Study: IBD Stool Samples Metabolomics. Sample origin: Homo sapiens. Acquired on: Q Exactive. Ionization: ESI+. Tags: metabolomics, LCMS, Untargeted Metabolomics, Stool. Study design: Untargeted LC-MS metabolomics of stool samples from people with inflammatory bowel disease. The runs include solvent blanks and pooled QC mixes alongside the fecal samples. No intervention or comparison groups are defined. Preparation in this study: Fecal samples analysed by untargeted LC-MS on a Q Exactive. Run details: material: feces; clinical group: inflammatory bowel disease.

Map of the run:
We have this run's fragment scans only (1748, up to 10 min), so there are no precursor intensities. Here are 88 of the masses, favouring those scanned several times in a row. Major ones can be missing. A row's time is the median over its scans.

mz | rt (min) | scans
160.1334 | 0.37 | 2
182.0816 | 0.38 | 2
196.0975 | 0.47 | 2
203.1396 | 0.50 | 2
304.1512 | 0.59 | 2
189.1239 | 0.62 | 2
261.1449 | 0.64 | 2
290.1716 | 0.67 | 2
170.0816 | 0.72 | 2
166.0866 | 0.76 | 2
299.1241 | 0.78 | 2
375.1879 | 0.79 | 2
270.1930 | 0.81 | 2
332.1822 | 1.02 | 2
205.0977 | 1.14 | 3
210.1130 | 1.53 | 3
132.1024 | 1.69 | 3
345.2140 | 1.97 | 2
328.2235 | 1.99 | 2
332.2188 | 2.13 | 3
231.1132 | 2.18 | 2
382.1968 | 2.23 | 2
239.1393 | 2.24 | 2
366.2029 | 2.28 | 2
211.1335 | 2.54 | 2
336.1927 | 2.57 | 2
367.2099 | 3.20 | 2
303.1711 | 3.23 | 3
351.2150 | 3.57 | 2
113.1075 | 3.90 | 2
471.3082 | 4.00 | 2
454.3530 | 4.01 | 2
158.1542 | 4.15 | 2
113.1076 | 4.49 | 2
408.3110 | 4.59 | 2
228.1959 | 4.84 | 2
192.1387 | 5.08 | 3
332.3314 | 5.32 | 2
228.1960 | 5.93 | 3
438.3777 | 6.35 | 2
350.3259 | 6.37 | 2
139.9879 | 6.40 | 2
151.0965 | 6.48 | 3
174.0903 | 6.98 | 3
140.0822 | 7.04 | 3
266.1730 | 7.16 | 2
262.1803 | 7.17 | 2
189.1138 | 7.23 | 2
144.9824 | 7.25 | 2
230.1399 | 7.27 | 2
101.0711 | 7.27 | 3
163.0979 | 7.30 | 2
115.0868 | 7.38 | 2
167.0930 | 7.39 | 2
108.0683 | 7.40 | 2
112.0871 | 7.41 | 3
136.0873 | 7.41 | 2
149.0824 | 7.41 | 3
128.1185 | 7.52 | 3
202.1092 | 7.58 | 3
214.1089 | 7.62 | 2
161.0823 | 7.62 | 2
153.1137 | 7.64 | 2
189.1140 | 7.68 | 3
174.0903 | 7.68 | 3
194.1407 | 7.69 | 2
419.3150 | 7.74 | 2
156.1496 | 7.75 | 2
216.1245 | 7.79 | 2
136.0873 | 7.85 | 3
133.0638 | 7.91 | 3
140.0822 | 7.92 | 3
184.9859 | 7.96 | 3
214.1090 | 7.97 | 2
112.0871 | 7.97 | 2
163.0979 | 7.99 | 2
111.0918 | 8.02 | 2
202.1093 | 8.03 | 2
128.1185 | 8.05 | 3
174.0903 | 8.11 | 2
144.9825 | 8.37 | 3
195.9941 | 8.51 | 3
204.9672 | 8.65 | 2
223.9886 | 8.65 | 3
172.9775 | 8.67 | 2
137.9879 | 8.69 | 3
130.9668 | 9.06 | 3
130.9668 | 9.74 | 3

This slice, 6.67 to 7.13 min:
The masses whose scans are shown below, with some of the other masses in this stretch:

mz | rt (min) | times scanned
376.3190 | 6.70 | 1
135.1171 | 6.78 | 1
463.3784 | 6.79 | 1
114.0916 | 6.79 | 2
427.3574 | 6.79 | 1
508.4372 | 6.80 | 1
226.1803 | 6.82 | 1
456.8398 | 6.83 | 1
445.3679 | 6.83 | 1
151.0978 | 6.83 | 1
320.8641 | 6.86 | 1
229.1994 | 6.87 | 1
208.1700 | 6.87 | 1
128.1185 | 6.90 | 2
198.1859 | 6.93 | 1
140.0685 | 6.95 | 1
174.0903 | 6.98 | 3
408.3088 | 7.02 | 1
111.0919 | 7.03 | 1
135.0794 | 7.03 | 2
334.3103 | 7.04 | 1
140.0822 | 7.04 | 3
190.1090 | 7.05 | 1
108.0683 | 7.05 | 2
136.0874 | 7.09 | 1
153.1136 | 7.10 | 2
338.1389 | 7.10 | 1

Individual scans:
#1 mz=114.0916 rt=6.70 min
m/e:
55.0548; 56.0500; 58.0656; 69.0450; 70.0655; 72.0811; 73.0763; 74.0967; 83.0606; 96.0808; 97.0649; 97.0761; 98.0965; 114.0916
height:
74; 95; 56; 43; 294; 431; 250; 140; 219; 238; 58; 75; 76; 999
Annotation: Likely formula C6H11NO ([M+H]+, ion C6H12NO+).
Fragment ions: 55.0548: C4H7+ (loss of C2H5NO); 56.0500: C3H6N+ (loss of C3H6O); 58.0656: C3H8N+ (loss of C3H4O); 70.0655: C4H8N+ (loss of C2H4O); 72.0811: C4H10N+ (loss of C2H2O); 96.0808: C6H10N+ (loss of H2O); 97.0649: C6H9O+ (loss of NH3); 114.0916: C6H12NO+ precursor

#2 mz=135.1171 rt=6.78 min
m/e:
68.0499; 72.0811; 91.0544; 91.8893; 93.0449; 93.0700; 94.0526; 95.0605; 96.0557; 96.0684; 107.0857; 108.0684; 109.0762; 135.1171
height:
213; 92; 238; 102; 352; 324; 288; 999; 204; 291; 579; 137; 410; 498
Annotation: Ion formula C10H15+; adduct and structure open. This scan alone may not settle the call.

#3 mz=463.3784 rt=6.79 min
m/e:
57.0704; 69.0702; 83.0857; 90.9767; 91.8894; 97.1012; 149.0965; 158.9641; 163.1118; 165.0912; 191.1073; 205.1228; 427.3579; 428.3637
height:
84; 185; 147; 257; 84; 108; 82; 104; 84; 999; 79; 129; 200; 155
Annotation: [M+H]+ of C29H50O4; a weak lead is Cc1c(C)c2c(c(C)c1O)CCC(C)(CCCC(C)CCCC(C)(O)CCCC(C)(C)O)O2 or something close to it. Likely class: Prenol lipids.
Possible structures for C29H50O4 [M+H]+ (probability): Cc1c(C)c2c(c(C)c1O)CCC(C)(CCCC(C)CCCC(C)(O)CCCC(C)(C)O)O2: 0.39; Cc1c(C)c2c(c(C)c1O)CCC(C)(CCCC(C)CC(O)CC(C)CCCC(C)(C)O)O2: 0.06; none of these: 0.55
Fragment ions: 57.0704: C4H9+; 69.0702: C5H9+; 83.0857: C6H11+; 97.1012: C7H13+; 149.0965: C10H13O+; 163.1118: C11H15O+; 165.0912: C10H13O2+; 191.1073: C12H15O2+; 205.1228: C13H17O2+; 427.3579: C29H47O2+ (loss of 2 H2O)

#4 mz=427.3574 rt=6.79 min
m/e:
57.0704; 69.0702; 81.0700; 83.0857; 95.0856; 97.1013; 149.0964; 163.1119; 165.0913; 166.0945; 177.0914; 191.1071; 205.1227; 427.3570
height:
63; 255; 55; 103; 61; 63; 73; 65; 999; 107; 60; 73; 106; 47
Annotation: Elutes with scan 3, and together they fit one molecule, C29H50O4, as [M+H]+ there and [M+H-2H2O]+ here. That would make the ion C29H47O2+.
Possible structures for C29H46O2 [M+H]+ (probability): CC(C)=CCCC(C)=CCCC(C)CCCC1(C)CCc2c(C)c(O)c(C)c(C)c2O1: 0.49; none of these: 0.51
Fragment ions: 57.0704: C4H9+; 69.0702: C5H9+; 81.0700: C6H9+; 83.0857: C6H11+; 95.0856: C7H11+; 97.1013: C7H13+; 149.0964: C10H13O+; 163.1119: C11H15O+; 165.0913: C10H13O2+; 177.0914: C11H13O2+; 191.1071: C12H15O2+; 205.1227: C13H17O2+; 427.3570: C29H47O2+ precursor

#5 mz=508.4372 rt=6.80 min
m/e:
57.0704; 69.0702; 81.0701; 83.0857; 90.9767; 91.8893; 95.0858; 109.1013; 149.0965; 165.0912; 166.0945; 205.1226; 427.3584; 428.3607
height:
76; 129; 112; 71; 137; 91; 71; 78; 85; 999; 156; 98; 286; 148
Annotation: Likely formula C31H54O4 ([M+NH4]+, ion C31H58NO4+). Likely class: Prenol lipids. This scan alone may not settle the call.
Fragment ions: 57.0704: C4H9+; 69.0702: C5H9+; 81.0701: C6H9+; 83.0857: C6H11+; 95.0858: C7H11+; 109.1013: C8H13+; 149.0965: C10H13O+; 165.0912: C10H13O2+; 205.1226: C13H17O2+; 427.3584: C29H47O2+

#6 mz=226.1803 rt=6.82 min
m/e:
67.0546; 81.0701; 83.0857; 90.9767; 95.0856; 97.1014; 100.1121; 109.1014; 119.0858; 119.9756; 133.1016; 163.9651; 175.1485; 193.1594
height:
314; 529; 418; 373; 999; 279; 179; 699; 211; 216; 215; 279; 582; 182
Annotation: Best ion formula, uncertain: C13H24NO2+.
Fragment ions: 67.0546: C5H7+; 81.0701: C6H9+; 83.0857: C6H11+; 95.0856: C7H11+; 97.1014: C7H13+; 100.1121: C6H14N+; 109.1014: C8H13+; 119.0858: C9H11+; 133.1016: C10H13+

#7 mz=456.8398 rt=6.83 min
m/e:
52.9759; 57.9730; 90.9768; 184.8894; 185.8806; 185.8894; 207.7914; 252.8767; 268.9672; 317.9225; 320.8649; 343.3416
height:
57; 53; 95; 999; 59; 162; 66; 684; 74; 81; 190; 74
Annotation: Likely inorganic or metal-containing ion.

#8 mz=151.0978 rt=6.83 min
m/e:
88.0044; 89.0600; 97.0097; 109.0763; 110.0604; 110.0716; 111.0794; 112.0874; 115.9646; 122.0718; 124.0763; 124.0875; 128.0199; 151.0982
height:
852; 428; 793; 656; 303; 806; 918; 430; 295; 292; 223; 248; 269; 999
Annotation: Ion formula C7H11N4+; adduct and structure open. This scan alone may not settle the call.
Fragment ions: 109.0763: C6H9N2+ (loss of CH2N2); 110.0716: C5H8N3+ (loss of C2H3N); 112.0874: C5H10N3+ (loss of C2HN); 122.0718: C6H8N3+ (loss of CH3N); 124.0875: C6H10N3+ (loss of HCN); 151.0982: C7H11N4+ precursor

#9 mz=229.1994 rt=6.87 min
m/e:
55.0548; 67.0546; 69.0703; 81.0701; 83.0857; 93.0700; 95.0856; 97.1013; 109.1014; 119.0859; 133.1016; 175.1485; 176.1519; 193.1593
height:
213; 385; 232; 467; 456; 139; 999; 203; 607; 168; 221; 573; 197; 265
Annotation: Ion formula C13H26NO2+; adduct and structure open. What was isolated is the M+1 isotope of that ion.

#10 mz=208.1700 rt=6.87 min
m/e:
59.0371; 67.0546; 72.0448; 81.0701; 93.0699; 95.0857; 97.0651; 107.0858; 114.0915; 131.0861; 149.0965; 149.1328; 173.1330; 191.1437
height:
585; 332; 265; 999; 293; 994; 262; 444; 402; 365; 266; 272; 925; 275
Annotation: A weak lead: FA 13:3 amide, C13H21NO, [M+H]+.
Fragment ions: 67.0546: C5H7+; 72.0448: C3H6NO+; 81.0701: C6H9+; 93.0699: C7H9+; 95.0857: C7H11+; 97.0651: C6H9O+; 107.0858: C8H11+; 114.0915: C6H12NO+ (loss of C7H10); 131.0861: C10H11+; 149.0965: C10H13O+ (loss of C3H9N); 149.1328: C11H17+ (loss of C2H5NO); 173.1330: C13H17+ (loss of H2O + NH3); 191.1437: C13H19O+ (loss of NH3)

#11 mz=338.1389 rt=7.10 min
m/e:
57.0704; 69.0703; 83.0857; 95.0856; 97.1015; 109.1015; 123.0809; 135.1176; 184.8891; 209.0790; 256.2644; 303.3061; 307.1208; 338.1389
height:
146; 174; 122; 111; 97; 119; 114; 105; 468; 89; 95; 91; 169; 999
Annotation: Fragments with one fitting formula: 135.1176 C10H15+, 123.0809 C8H11O+, 109.1015 C8H13+, 97.1015 C7H13+, 95.0856 C7H11+, 83.0857 C6H11+, 69.0703 C5H9+, 57.0704 C4H9+. No confident formula. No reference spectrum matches.

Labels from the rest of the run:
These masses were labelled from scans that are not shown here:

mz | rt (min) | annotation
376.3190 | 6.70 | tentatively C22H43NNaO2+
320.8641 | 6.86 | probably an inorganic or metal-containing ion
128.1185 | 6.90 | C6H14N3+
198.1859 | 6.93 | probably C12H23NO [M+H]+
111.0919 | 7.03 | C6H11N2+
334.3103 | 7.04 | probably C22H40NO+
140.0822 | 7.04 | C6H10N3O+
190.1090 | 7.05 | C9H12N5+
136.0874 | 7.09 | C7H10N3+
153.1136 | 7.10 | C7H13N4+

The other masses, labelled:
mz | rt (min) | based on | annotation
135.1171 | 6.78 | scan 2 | probably C10H15+
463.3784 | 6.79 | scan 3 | tentatively Cc1c(C)c2c(c(C)c1O)CCC(C)(CCCC(C)CCCC(C)(O)CCCC(C)(C)O)O2 or an isomer, C29H50O4 [M+H]+
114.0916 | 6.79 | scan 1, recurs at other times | probably C6H11NO [M+H]+ (perhaps background, or a peak's tail)
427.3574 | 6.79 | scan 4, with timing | probably [M+H-2H2O]+ of the molecule that gives 463.3784 (C29H50O4)
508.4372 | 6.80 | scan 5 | probably C31H54O4 [M+NH4]+
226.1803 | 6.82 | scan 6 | tentatively C13H24NO2+
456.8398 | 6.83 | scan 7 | probably an inorganic or metal-containing ion
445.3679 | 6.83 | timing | probably [M+H-H2O]+ of the molecule that gives 463.3784 (C29H50O4)
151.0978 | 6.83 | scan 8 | probably C7H11N4+
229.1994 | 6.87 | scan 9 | perhaps an isotope peak of C13H26NO2+
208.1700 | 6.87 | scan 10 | tentatively FA 13:3 amide, C13H21NO [M+H]+
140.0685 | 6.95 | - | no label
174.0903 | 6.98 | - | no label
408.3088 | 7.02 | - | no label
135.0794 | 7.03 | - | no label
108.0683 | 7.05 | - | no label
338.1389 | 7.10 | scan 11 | no label

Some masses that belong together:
- At 6.79 min, 3 masses probably come from one molecule, tentatively Cc1c(C)c2c(c(C)c1O)CCC(C)(CCCC(C)CCCC(C)(O)CCCC(C)(C)O)O2 or an isomer (C29H50O4): 463.3784 [M+H]+, 445.3679 [M+H-H2O]+ and 427.3574 [M+H-2H2O]+.